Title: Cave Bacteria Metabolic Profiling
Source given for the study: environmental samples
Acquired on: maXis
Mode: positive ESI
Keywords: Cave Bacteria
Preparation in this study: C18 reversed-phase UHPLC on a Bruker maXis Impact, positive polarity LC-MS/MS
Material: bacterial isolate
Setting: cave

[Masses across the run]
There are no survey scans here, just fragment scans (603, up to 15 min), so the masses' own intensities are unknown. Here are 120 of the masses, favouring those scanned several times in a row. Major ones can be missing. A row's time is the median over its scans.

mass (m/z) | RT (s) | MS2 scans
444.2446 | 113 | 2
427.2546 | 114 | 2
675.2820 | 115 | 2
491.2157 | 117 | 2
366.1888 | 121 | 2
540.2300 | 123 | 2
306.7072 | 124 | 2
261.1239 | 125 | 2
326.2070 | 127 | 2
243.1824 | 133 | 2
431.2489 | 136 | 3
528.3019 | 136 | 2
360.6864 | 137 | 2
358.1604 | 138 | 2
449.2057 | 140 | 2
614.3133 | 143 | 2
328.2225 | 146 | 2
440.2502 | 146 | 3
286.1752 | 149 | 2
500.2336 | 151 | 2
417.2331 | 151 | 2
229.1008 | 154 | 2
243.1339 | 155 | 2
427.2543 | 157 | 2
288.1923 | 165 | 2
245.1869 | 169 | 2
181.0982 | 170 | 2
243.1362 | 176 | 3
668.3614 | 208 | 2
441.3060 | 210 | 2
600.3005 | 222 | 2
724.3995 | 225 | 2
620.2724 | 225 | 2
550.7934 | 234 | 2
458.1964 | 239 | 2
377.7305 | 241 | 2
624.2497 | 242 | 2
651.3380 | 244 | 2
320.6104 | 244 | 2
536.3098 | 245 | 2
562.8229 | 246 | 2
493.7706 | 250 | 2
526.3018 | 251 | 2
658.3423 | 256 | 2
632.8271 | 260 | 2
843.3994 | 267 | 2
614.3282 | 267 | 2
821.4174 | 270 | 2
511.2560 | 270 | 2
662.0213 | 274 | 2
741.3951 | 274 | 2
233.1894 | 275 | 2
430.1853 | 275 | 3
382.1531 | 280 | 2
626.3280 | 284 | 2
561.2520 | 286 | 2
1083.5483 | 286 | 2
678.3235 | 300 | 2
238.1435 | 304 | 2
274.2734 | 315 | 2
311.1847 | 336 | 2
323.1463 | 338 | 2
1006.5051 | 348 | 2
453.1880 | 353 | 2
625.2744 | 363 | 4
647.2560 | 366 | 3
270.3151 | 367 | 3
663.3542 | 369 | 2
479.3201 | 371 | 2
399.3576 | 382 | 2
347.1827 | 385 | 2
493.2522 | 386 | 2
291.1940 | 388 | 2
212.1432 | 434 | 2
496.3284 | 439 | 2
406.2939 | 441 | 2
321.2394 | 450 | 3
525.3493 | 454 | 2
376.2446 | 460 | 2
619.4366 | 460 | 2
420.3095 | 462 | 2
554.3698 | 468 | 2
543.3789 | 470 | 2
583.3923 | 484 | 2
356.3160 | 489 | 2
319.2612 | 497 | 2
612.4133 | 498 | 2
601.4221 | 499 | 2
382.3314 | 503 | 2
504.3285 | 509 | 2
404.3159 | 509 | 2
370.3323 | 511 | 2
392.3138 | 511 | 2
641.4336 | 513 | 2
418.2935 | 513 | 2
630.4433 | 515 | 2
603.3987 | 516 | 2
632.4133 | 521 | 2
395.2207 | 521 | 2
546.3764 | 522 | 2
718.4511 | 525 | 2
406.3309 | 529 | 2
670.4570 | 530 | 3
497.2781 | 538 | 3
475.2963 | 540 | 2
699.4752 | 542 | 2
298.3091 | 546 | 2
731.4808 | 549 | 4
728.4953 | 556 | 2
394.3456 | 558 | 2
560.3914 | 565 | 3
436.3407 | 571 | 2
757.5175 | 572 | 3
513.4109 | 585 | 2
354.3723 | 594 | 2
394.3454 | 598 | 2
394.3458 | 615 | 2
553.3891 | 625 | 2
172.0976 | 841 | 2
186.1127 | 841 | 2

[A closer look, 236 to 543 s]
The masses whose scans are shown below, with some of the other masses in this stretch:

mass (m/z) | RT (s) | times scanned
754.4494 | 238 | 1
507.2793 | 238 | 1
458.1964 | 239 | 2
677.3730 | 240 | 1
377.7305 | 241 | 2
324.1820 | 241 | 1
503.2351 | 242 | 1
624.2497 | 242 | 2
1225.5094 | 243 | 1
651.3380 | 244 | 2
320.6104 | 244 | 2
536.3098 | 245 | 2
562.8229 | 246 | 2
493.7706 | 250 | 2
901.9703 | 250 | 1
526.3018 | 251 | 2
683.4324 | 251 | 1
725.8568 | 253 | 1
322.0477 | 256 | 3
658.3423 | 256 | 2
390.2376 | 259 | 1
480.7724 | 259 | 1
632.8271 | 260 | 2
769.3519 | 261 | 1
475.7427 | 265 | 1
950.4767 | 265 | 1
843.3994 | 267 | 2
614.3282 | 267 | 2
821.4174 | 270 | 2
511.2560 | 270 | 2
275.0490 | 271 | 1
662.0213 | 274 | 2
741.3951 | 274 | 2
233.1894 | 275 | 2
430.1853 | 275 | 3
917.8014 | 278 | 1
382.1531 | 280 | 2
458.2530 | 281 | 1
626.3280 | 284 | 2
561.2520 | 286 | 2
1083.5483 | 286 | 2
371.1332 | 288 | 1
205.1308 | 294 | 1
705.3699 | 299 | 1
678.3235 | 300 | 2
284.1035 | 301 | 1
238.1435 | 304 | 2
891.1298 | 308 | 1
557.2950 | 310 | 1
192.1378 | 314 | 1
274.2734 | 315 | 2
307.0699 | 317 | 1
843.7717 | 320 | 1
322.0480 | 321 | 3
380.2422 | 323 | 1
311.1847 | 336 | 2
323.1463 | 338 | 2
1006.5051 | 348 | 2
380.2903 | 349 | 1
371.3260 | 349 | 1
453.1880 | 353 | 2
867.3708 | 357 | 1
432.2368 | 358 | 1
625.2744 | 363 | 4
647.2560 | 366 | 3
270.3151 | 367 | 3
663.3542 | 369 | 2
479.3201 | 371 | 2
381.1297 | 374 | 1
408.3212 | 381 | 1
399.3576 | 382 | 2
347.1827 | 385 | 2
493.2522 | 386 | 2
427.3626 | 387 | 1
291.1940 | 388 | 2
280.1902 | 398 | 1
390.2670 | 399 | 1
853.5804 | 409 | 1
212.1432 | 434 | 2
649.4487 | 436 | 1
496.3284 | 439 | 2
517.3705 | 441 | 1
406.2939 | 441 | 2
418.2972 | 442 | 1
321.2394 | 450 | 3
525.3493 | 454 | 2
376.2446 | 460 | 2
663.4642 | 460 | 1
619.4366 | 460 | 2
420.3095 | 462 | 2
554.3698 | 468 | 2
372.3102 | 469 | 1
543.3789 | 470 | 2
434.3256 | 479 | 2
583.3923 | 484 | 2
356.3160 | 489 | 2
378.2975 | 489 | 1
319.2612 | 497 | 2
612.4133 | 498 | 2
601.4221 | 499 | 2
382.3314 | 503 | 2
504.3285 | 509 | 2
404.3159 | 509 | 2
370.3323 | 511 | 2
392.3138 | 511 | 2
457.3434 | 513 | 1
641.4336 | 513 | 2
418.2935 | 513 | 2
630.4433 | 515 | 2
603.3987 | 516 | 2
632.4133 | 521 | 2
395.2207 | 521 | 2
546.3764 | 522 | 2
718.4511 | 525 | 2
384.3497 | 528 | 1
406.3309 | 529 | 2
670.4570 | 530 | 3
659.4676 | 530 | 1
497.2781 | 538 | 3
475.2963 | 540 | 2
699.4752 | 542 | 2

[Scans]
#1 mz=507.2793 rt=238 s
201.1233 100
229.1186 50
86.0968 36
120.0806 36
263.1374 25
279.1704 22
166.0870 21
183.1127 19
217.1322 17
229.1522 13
[M+H]+ of C25H38N4O7; a weak lead is CC(C)CC(NC(=O)C(NC(=O)C(N)CCC(=O)O)C(C)C)C(=O)NC(Cc1ccccc1)C(=O)O or something close to it. Likely class: Polypeptides.
Peak assignments:
279.1704 = C15H23N2O3+
229.1522 = C11H21N2O3+
229.1186 = C10H17N2O4+
217.1322 = C13H17N2O+
201.1233 = C9H17N2O3+
183.1127 = C9H15N2O2+
166.0870 = C9H12NO2+
120.0806 = C8H10N+
86.0968 = C5H12N+

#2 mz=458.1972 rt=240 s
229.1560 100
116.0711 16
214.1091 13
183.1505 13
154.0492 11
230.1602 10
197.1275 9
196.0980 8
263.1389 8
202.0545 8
Fragments with one fitting formula: 116.0711 C5H10NO2+. Formula: undetermined. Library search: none.

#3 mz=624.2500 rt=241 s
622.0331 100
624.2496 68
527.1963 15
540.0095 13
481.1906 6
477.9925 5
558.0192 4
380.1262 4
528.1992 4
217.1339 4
Likely formula C29H39N5O7S ([M+Na]+, ion C29H39N5NaO7S+). Some main peaks are unassigned, so the spectrum may be mixed.

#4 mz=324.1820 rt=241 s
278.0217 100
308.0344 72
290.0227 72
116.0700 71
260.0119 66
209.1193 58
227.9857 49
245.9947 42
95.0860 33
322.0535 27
Fragments with one fitting formula: 116.0700 C5H10NO2+, 95.0860 C7H11+. Formula: undetermined. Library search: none.

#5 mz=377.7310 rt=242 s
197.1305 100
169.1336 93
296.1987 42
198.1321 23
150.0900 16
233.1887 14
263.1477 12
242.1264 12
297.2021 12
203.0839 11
Formula: undetermined. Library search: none.

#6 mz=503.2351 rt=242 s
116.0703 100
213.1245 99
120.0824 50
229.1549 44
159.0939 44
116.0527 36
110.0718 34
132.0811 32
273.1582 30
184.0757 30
Fragments with one fitting formula: 116.0703 C5H10NO2+. Formula: undetermined. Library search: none.

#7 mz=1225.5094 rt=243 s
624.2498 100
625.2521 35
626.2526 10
Appears at about the same time as scan 3, and together they fit one molecule, C29H39N5O7S, as [M+Na]+ there and [2M+Na]+ here. That would make the ion C58H78N10NaO14S2+.

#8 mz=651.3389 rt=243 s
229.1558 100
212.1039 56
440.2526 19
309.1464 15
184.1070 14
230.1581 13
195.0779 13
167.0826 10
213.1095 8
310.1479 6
Best ion formula, uncertain: C30H47N6O10+. A better scan would help confirm this.
Peak assignments:
212.1039 = C9H14N3O3+
184.1070 = C8H14N3O2+
167.0826 = C8H11N2O2+

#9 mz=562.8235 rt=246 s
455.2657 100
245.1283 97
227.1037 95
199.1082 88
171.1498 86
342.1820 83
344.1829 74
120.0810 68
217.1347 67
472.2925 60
Formula: undetermined. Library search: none.

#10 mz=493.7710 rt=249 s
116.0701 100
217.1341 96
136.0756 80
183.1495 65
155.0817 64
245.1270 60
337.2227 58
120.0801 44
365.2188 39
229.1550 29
Fragments with one fitting formula: 116.0701 C5H10NO2+. Formula: undetermined. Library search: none.

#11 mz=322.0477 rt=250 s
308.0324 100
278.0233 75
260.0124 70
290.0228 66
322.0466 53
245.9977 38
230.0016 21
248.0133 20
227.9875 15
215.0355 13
Neutral losses: CH4O to 290.0228. Formula candidates: C13H12N3O5S+, score 0.19. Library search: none.

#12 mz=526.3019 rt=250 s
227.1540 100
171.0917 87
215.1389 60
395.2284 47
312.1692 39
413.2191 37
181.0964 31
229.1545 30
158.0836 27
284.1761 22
Formula: undetermined. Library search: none.

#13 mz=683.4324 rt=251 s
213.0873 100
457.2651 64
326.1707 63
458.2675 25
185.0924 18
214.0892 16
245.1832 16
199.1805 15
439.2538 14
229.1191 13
Best ion formula, uncertain: C33H59N6O9+.
Peak assignments:
245.1832 = C12H25N2O3+
199.1805 = C11H23N2O+
185.0924 = C8H13N2O3+
Candidates for C33H58N6O9 [M+H]+, with the chance of each:
CCC(C)C(NC(=O)C(NC(=O)C1CCCN1C(=O)C(N)CC(=O)O)C(C)CC)C(=O)NC(CC(C)C)C(=O)NC(CC(C)C)C(=O)O (in silico) (0.11)
none of these (0.89)

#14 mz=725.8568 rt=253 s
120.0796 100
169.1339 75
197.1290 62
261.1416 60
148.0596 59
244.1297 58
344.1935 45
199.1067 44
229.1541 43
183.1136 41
Formula: undetermined. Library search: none.

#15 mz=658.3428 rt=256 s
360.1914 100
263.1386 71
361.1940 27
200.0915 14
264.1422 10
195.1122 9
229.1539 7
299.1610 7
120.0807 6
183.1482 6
Likely formula C33H47N5O9 ([M+H]+, ion C33H48N5O9+).
Peak assignments:
263.1386 = C14H19N2O3+
229.1539 = C11H21N2O3+
195.1122 = C10H15N2O2+
183.1482 = C10H19N2O+
120.0807 = C8H10N+

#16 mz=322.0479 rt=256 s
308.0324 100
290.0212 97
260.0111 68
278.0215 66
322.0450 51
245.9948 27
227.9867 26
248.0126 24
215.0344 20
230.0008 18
Neutral losses: CH4O to 290.0212. Formula candidates: C13H12N3O5S+, score 0.41. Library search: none.

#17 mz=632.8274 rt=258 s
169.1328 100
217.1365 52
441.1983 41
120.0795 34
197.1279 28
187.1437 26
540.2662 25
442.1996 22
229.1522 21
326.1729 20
Formula: undetermined. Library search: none.

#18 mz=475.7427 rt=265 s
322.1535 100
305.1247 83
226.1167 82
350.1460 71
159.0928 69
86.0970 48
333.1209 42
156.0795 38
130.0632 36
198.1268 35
Fragments with one fitting formula: 86.0970 C5H12N+. Formula: undetermined. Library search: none.

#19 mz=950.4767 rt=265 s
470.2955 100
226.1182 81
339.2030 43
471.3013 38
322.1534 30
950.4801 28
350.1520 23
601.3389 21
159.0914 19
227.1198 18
Formula: undetermined. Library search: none.

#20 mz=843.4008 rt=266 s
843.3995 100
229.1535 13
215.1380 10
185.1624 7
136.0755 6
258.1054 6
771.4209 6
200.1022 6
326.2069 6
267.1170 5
Best ion formula, uncertain: C41H56N8NaO10+. Another ion of the same compound would help confirm this.
Peak assignments:
843.3995 = C41H56N8NaO10+ precursor
136.0755 = C8H10NO+

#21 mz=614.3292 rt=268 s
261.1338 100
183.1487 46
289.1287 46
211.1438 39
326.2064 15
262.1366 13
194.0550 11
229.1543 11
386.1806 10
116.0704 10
Best ion formula, uncertain: C30H44N7O7+.
Peak assignments:
229.1543 = C11H21N2O3+
211.1438 = C11H19N2O2+
194.0550 = C8H8N3O3+
183.1487 = C10H19N2O+
116.0704 = C5H10NO2+

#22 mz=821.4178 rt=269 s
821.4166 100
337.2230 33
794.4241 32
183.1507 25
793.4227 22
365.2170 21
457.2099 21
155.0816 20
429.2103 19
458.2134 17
Likely formula C41H56N8O10 ([M+H]+, ion C41H57N8O10+). A better scan would help confirm this.
Peak assignments:
821.4166 = C41H57N8O10+ precursor
793.4227 = C40H57N8O9+ loss of CO
183.1507 = C10H19N2O+
155.0816 = C7H11N2O2+

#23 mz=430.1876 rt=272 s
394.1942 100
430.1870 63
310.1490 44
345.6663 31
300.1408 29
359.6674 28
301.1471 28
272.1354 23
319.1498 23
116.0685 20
Neutral losses: C5H7NO3 to 301.1471. Formula: undetermined. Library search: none.

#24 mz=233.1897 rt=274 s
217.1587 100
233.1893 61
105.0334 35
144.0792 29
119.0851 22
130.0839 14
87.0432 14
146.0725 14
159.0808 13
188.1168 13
Best ion formula, uncertain: C16H25O+.
Peak assignments:
233.1893 = C16H25O+ precursor
217.1587 = C15H21O+ loss of CH4
119.0851 = C9H11+
105.0334 = C7H5O+
Candidates for C16H24O [M+H]+, with the chance of each:
CC(=O)C1(C)C(C)CC=C2C=CCC(C)(C)C21 (0.05)
CC(=O)C1(C)C=C2C=CCC(C)(C)C2CC1C (0.04)
2,4,6-tripropylbenzaldehyde, CCCc1cc(CCC)c(C=O)c(CCC)c1 (0.03)
none of these (0.88)

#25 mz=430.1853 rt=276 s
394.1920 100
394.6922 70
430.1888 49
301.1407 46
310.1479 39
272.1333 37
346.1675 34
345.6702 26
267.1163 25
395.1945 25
Neutral losses: C5H7NO3 to 301.1407. Formula: undetermined. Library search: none.

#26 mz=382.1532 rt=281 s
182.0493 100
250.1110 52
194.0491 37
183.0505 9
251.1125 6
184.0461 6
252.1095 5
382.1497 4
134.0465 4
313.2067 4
Best ion formula, uncertain: C16H24N5O4S+.
Peak assignments:
382.1497 = C16H24N5O4S+ precursor
184.0461 = C5H6N5O3+
Candidates for C16H23N5O4S [M+H]+, with the chance of each:
CSc1nc(NCC=C(C)C)c2ncn(C3OC(CO)C(O)C3O)c2n1 (0.23)
C=C(C)CCNc1nc(SC)nc2c1ncn2C1OC(CO)C(O)C1O (0.14)
CSc1nc(NC=CC(C)C)c2ncn(C3OC(CO)C(O)C3O)c2n1 (0.03)
none of these (0.60)

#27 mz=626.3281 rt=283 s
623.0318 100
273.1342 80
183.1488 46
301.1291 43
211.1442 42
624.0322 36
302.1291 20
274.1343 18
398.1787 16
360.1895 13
Likely formula C31H43N7O7 ([M+H]+, ion C31H44N7O7+).
Peak assignments:
302.1291 = C19H16N3O+
211.1442 = C11H19N2O2+
183.1488 = C10H19N2O+

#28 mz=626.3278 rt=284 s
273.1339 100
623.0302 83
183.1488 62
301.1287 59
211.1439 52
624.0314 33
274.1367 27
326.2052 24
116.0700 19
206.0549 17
Likely formula C31H43N7O7 ([M+H]+, ion C31H44N7O7+).
Peak assignments:
211.1439 = C11H19N2O2+
206.0549 = C9H8N3O3+
183.1488 = C10H19N2O+
116.0700 = C5H10NO2+

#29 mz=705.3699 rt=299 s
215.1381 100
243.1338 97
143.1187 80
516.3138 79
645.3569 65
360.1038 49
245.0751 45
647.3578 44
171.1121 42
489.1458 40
Formula: undetermined. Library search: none.

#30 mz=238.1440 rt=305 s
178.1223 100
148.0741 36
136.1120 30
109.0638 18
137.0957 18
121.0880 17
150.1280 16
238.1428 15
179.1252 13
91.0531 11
Likely formula C13H19NO3 ([M+H]+, ion C13H20NO3+). A better scan would help confirm this.
Peak assignments:
238.1428 = C13H20NO3+ precursor
178.1223 = C11H16NO+ loss of C2H4O2
150.1280 = C10H16N+ loss of C3H4O3
148.0741 = C9H10NO+ loss of C4H10O2
137.0957 = C9H13O+
136.1120 = C9H14N+
109.0638 = C7H9O+
91.0531 = C7H7+

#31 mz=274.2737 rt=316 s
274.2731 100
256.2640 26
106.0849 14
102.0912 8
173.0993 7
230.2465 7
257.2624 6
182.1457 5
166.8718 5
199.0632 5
Best ion formula, uncertain: C16H36NO2+.

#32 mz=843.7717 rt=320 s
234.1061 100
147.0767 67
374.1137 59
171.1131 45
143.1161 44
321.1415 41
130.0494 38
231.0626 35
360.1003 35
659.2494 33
Formula: undetermined. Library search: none.

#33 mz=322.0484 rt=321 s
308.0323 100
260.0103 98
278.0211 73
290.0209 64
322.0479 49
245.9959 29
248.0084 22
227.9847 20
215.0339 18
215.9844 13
Neutral losses: CH4O to 290.0209. Formula candidates: C14H13NO6P+, score 0.25. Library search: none.

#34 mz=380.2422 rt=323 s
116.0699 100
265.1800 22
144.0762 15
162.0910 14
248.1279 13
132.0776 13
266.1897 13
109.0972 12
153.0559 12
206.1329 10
Best ion formula, uncertain: C21H34NO5+.
Peak assignments:
266.1897 = C19H24N+
265.1800 = C16H25O3+
248.1279 = C14H18NO3+
162.0910 = C10H12NO+
153.0559 = C8H9O3+
116.0699 = C5H10NO2+

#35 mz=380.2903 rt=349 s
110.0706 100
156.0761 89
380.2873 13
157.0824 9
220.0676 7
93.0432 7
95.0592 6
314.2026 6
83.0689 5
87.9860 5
Likely formula C21H37N3O3 ([M+H]+, ion C21H38N3O3+). Likely class: Carboxylic acids and derivatives.
Peak assignments:
380.2873 = C21H38N3O3+ precursor
156.0761 = C6H10N3O2+
110.0706 = C5H8N3+
95.0592 = C5H7N2+
93.0432 = C5H5N2+
Candidates for C21H37N3O3 [M+H]+, with the chance of each:
3-(1H-imidazol-5-yl)-2-(pentadecanoylamino)propanoic acid, CCCCCCCCCCCCCCC(=O)NC(Cc1cnc[nH]1)C(=O)O (in silico) (0.09)
His-C15:0, CCCCCCCCCCCCCCC(=O)NC(Cc1ncc[nH]1)C(=O)O (0.05)
none of these (0.86)

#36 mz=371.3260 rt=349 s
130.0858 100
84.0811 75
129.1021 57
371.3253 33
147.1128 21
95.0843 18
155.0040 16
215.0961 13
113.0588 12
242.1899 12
The ion is C21H43N2O3+.
Peak assignments:
371.3253 = C21H43N2O3+ precursor
147.1128 = C6H15N2O2+
130.0858 = C6H12NO2+
129.1021 = C6H13N2O+
113.0588 = C6H9O2+
95.0843 = C7H11+
84.0811 = C5H10N+

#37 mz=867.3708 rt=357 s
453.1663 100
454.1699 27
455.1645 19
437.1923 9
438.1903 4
Best ion formula, uncertain: C46H52N8NaO8+. Another ion of the same compound would help confirm this.

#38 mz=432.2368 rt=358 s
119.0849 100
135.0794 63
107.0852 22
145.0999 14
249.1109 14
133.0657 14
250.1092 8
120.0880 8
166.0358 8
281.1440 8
The ion is C24H34NO6+.
Peak assignments:
250.1092 = C13H16NO4+
249.1109 = C14H17O4+
166.0358 = C4H8NO6+
145.0999 = C11H13+
135.0794 = C9H11O+
133.0657 = C9H9O+
119.0849 = C9H11+
107.0852 = C8H11+

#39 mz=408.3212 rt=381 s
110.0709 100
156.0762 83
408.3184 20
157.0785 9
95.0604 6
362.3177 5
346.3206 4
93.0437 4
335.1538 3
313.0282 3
Likely formula C23H41N3O3 ([M+H]+, ion C23H42N3O3+). Likely class: Carboxylic acids and derivatives.
Peak assignments:
408.3184 = C23H42N3O3+ precursor
362.3177 = C22H40N3O+ loss of CH2O2
346.3206 = C22H40N3+ loss of CH2O3
156.0762 = C6H10N3O2+
110.0709 = C5H8N3+
95.0604 = C5H7N2+
Candidates for C23H41N3O3 [M+H]+, with the chance of each:
CCCCCCCCCCCCCCCCC(=O)NC(Cc1ncc[nH]1)C(=O)O (0.25)
2-(heptadecanoylamino)-3-(1H-imidazol-5-yl)propanoic acid, CCCCCCCCCCCCCCCCC(=O)NC(Cc1cnc[nH]1)C(=O)O (in silico) (0.13)
none of these (0.62)

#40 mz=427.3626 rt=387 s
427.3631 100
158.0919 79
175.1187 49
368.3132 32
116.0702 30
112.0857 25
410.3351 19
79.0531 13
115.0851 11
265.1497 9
Likely formula C23H46N4O3 ([M+H]+, ion C23H47N4O3+). Likely class: Carboxylic acids and derivatives.
Peak assignments:
427.3631 = C23H47N4O3+ precursor
410.3351 = C23H44N3O3+ loss of NH3
368.3132 = C22H42NO3+ loss of CH5N3
175.1187 = C6H15N4O2+
158.0919 = C6H12N3O2+
116.0702 = C5H10NO2+
115.0851 = C5H11N2O+
112.0857 = C5H10N3+
79.0531 = C6H7+
Candidates for C23H46N4O3 [M+H]+, with the chance of each:
CCCCCCCCCCCCCCCCC(=O)NC(CCCNC(=N)N)C(=O)O (in silico) (0.12)
none of these (0.88)

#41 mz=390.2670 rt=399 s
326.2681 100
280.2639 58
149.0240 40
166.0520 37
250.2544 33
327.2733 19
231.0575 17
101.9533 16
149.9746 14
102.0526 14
Best ion formula, uncertain: C20H40NO4S+.

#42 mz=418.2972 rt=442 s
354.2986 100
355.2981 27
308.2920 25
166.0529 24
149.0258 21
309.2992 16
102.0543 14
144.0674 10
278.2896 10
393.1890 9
Likely formula C22H43NO4S ([M+H]+, ion C22H44NO4S+). Likely class: Carboxylic acids and derivatives.
Peak assignments:
354.2986 = C21H40NO3+ loss of CH4OS
308.2920 = C20H38NO+
166.0529 = C5H12NO3S+
149.0258 = C5H9O3S+
102.0543 = C4H8NO2+
Candidates for C22H43NO4S [M+H]+, with the chance of each:
2-(heptadecanoylamino)-4-methylsulfinylbutanoic acid, CCCCCCCCCCCCCCCCC(=O)NC(CCS(C)=O)C(=O)O (in silico) (0.09)
none of these (0.91)

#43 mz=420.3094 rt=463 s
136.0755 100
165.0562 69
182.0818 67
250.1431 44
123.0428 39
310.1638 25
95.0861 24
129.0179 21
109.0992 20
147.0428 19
[M+H]+ of C25H41NO4; a weak lead is Tyr-C16:0, CCCCCCCCCCCCCCCC(=O)NC(Cc1ccc(O)cc1)C(=O)O or something close to it. Likely class: Carboxylic acids and derivatives.
Peak assignments:
250.1431 = C14H20NO3+
182.0818 = C9H12NO3+
147.0428 = C9H7O2+
136.0755 = C8H10NO+
129.0179 = C5H5O4+
123.0428 = C7H7O2+
109.0992 = C8H13+
95.0861 = C7H11+

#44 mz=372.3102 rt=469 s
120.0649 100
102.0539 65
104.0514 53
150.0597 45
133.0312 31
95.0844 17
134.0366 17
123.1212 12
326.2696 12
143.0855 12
The ion is C21H42NO4+. Likely class: Carboxylic acids and derivatives.
Peak assignments:
326.2696 = C19H36NO3+ loss of C2H6O
143.0855 = C11H11+
120.0649 = C4H10NO3+
102.0539 = C4H8NO2+
95.0844 = C7H11+

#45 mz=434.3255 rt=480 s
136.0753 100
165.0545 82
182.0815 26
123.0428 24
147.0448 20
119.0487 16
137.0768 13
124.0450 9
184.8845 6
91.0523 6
C26H43NO4, [M+H]+: CCCCCCCCCCCCCCCCC(=O)NC(Cc1ccc(O)cc1)C(=O)O or an isomer (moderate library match). Chain, branch and double-bond positions are not determined.
Peak assignments:
182.0815 = C9H12NO3+
165.0545 = C9H9O3+
147.0448 = C9H7O2+
136.0753 = C8H10NO+
123.0428 = C7H7O2+
119.0487 = C8H7O+
91.0523 = C7H7+

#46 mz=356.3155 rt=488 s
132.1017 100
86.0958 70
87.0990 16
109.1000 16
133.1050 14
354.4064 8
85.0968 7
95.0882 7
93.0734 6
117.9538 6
Likely formula C21H41NO3 ([M+H]+, ion C21H42NO3+). Likely class: Carboxylic acids and derivatives.
Peak assignments:
132.1017 = C6H14NO2+
109.1000 = C8H13+
86.0958 = C5H12N+
Candidates for C21H41NO3 [M+H]+, with the chance of each:
3-methyl-2-(pentadecanoylamino)pentanoic acid, CCCCCCCCCCCCCCC(=O)NC(C(=O)O)C(C)CC (0.10)
4-methyl-2-(pentadecanoylamino)pentanoic acid, CCCCCCCCCCCCCCC(=O)NC(CC(C)C)C(=O)O (in silico) (0.04)
none of these (0.86)

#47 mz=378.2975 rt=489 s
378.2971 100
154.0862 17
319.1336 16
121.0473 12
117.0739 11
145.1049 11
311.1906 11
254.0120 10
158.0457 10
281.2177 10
Comes out with scan 46, and together they fit one molecule, C21H41NO3, as [M+H]+ there and [M+Na]+ here. So this ion is probably C21H41NNaO3+.

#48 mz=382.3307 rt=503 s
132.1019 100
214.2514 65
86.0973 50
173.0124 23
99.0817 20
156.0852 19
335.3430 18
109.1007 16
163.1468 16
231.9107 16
Likely formula C23H43NO3 ([M+H]+, ion C23H44NO3+).

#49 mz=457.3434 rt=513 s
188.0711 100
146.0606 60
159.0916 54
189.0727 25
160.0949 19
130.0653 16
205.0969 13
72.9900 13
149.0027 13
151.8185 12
Likely formula C28H44N2O3 ([M+H]+, ion C28H45N2O3+).
Peak assignments:
205.0969 = C11H13N2O2+
188.0711 = C11H10NO2+
159.0916 = C10H11N2+
146.0606 = C9H8NO+
130.0653 = C9H8N+

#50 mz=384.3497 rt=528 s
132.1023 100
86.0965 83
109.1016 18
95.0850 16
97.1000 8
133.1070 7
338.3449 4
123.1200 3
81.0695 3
Likely formula C23H45NO3 ([M+H]+, ion C23H46NO3+). Likely class: Carboxylic acids and derivatives.
Peak assignments:
132.1023 = C6H14NO2+
109.1016 = C8H13+
97.1000 = C7H13+
95.0850 = C7H11+
86.0965 = C5H12N+

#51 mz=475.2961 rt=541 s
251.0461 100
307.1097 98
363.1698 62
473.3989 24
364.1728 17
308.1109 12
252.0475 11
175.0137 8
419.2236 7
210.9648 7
Tentatively bis(2,4-ditert-butylphenyl) hydrogen phosphate, CC(C)(C)c1ccc(OP(=O)(O)Oc2ccc(C(C)(C)C)cc2C(C)(C)C)c(C(C)(C)C)c1 (C28H43O4P, [M+H]+). A better scan would help confirm this.
Peak assignments:
363.1698 = C20H28O4P+
307.1097 = C16H20O4P+
175.0137 = C6H8O4P+
Candidates for C28H43O4P [M+H]+, with the chance of each:
bis(2,4-ditert-butylphenyl) hydrogen phosphate, CC(C)(C)c1ccc(OP(=O)(O)Oc2ccc(C(C)(C)C)cc2C(C)(C)C)c(C(C)(C)C)c1 (0.52)
none of these (0.48)

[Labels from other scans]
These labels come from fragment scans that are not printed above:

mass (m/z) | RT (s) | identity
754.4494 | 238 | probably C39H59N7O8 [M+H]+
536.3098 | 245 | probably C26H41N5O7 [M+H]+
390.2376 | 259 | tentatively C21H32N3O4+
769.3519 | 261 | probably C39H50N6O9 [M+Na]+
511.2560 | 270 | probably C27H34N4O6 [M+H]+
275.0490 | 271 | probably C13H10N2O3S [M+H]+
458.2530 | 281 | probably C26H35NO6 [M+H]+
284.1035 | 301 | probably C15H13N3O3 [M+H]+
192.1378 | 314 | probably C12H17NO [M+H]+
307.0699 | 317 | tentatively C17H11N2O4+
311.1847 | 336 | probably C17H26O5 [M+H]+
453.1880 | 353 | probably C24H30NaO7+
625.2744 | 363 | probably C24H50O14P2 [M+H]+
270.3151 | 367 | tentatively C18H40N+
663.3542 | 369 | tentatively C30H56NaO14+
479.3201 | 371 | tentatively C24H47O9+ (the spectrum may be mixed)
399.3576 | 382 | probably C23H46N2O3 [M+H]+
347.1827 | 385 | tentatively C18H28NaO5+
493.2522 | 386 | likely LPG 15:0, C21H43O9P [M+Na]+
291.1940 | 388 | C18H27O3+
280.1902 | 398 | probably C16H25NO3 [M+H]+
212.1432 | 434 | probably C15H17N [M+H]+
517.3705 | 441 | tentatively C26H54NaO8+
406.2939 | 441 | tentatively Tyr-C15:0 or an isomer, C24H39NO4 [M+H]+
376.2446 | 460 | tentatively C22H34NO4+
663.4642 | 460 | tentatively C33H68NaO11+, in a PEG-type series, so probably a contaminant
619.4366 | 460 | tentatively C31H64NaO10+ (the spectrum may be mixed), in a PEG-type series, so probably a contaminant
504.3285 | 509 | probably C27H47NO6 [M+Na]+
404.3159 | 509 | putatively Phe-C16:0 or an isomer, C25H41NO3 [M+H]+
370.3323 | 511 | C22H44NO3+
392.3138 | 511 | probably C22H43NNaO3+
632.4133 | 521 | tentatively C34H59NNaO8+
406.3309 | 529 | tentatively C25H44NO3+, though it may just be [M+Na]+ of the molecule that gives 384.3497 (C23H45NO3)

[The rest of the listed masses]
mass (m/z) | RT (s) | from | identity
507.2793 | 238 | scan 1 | tentatively CC(C)CC(NC(=O)C(NC(=O)C(N)CCC(=O)O)C(C)C)C(=O)NC(Cc1ccccc1)C(=O)O or an isomer, C25H38N4O7 [M+H]+
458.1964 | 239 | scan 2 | unassigned
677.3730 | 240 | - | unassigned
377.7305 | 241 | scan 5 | unassigned
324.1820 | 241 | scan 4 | unassigned
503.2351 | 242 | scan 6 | unassigned
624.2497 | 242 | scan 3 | probably C29H39N5O7S [M+Na]+ (the spectrum may be mixed)
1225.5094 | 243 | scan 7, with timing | probably [2M+Na]+ of the molecule that gives 624.2497 (C29H39N5O7S)
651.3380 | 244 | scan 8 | tentatively C30H47N6O10+
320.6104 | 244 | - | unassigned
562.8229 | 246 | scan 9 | unassigned
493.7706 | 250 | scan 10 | unassigned
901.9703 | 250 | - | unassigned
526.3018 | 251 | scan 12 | unassigned
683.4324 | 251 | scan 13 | tentatively C33H59N6O9+
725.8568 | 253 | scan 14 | unassigned
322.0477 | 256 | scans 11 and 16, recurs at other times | unassigned (perhaps background, or a peak's tail)
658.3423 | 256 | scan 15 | probably C33H47N5O9 [M+H]+
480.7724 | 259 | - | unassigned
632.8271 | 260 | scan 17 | unassigned
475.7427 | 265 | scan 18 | unassigned
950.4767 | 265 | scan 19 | unassigned
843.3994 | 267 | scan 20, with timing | probably [M+Na]+ of the molecule that gives 821.4174 (C41H56N8O10)
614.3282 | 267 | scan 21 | tentatively C30H44N7O7+
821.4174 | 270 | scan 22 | probably C41H56N8O10 [M+H]+
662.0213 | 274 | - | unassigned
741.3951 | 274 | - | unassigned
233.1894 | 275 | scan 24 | tentatively C16H25O+
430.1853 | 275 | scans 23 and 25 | unassigned
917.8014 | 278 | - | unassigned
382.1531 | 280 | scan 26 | tentatively C16H24N5O4S+
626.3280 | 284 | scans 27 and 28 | probably C31H43N7O7 [M+H]+
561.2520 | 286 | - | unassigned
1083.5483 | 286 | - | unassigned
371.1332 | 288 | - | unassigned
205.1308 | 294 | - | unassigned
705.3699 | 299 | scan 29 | unassigned
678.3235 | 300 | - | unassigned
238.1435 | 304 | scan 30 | probably C13H19NO3 [M+H]+
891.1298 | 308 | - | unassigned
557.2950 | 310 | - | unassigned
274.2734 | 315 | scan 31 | tentatively C16H36NO2+
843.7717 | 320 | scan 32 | unassigned
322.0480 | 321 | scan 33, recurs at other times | unassigned (perhaps background, or a peak's tail)
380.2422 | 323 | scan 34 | tentatively C21H34NO5+
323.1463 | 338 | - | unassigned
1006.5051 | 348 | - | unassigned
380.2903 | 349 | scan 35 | probably C21H37N3O3 [M+H]+
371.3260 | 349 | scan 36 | C21H43N2O3+
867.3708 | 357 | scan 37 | tentatively C46H52N8NaO8+
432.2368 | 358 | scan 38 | C24H34NO6+
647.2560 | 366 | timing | probably [M+Na]+ of the molecule that gives 625.2744 (C24H50O14P2)
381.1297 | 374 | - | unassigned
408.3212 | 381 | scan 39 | probably C23H41N3O3 [M+H]+
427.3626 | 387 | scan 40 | probably C23H46N4O3 [M+H]+
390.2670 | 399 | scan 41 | tentatively C20H40NO4S+
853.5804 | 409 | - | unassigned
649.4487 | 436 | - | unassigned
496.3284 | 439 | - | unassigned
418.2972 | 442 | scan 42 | probably C22H43NO4S [M+H]+
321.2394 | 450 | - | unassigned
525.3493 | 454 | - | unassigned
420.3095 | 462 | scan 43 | tentatively Tyr-C16:0 or an isomer, C25H41NO4 [M+H]+
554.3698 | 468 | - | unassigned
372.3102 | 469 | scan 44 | C21H42NO4+
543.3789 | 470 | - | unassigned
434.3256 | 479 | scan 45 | tentatively CCCCCCCCCCCCCCCCC(=O)NC(Cc1ccc(O)cc1)C(=O)O or an isomer, C26H43NO4 [M+H]+
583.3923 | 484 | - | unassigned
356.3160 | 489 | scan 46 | probably C21H41NO3 [M+H]+
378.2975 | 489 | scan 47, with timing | probably [M+Na]+ of the molecule that gives 356.3160 (C21H41NO3)
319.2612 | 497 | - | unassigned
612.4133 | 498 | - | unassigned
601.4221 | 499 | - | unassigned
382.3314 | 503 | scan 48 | probably C23H43NO3 [M+H]+
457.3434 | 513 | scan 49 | probably C28H44N2O3 [M+H]+
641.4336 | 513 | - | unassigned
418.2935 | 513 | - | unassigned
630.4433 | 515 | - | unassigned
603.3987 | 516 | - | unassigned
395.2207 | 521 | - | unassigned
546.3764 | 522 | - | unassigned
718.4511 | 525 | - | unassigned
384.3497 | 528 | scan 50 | probably C23H45NO3 [M+H]+
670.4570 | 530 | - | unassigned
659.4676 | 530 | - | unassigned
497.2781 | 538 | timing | probably [M+Na]+ of the molecule that gives 475.2963 (C28H43O4P), usually a lab contaminant
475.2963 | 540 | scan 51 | tentatively bis(2,4-ditert-butylphenyl) hydrogen phosphate, C28H43O4P [M+H]+, usually a lab contaminant
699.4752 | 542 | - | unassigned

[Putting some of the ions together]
- At 242 s, 2 masses probably come from one molecule, C29H39N5O7S: 624.2497 [M+Na]+ and 1225.5094 [2M+Na]+.
- At 270 s, 2 masses probably come from one molecule, C41H56N8O10: 821.4174 [M+H]+ and 843.3994 [M+Na]+.
- At 363 s, 2 masses probably come from one molecule, C24H50O14P2: 625.2744 [M+H]+ and 647.2560 [M+Na]+.
- At 489 s, 2 masses probably come from one molecule, C21H41NO3: 356.3160 [M+H]+ and 378.2975 [M+Na]+.
- At 540 s, 2 masses probably come from one molecule, tentatively bis(2,4-ditert-butylphenyl) hydrogen phosphate (C28H43O4P), usually a lab contaminant: 475.2963 [M+H]+ and 497.2781 [M+Na]+.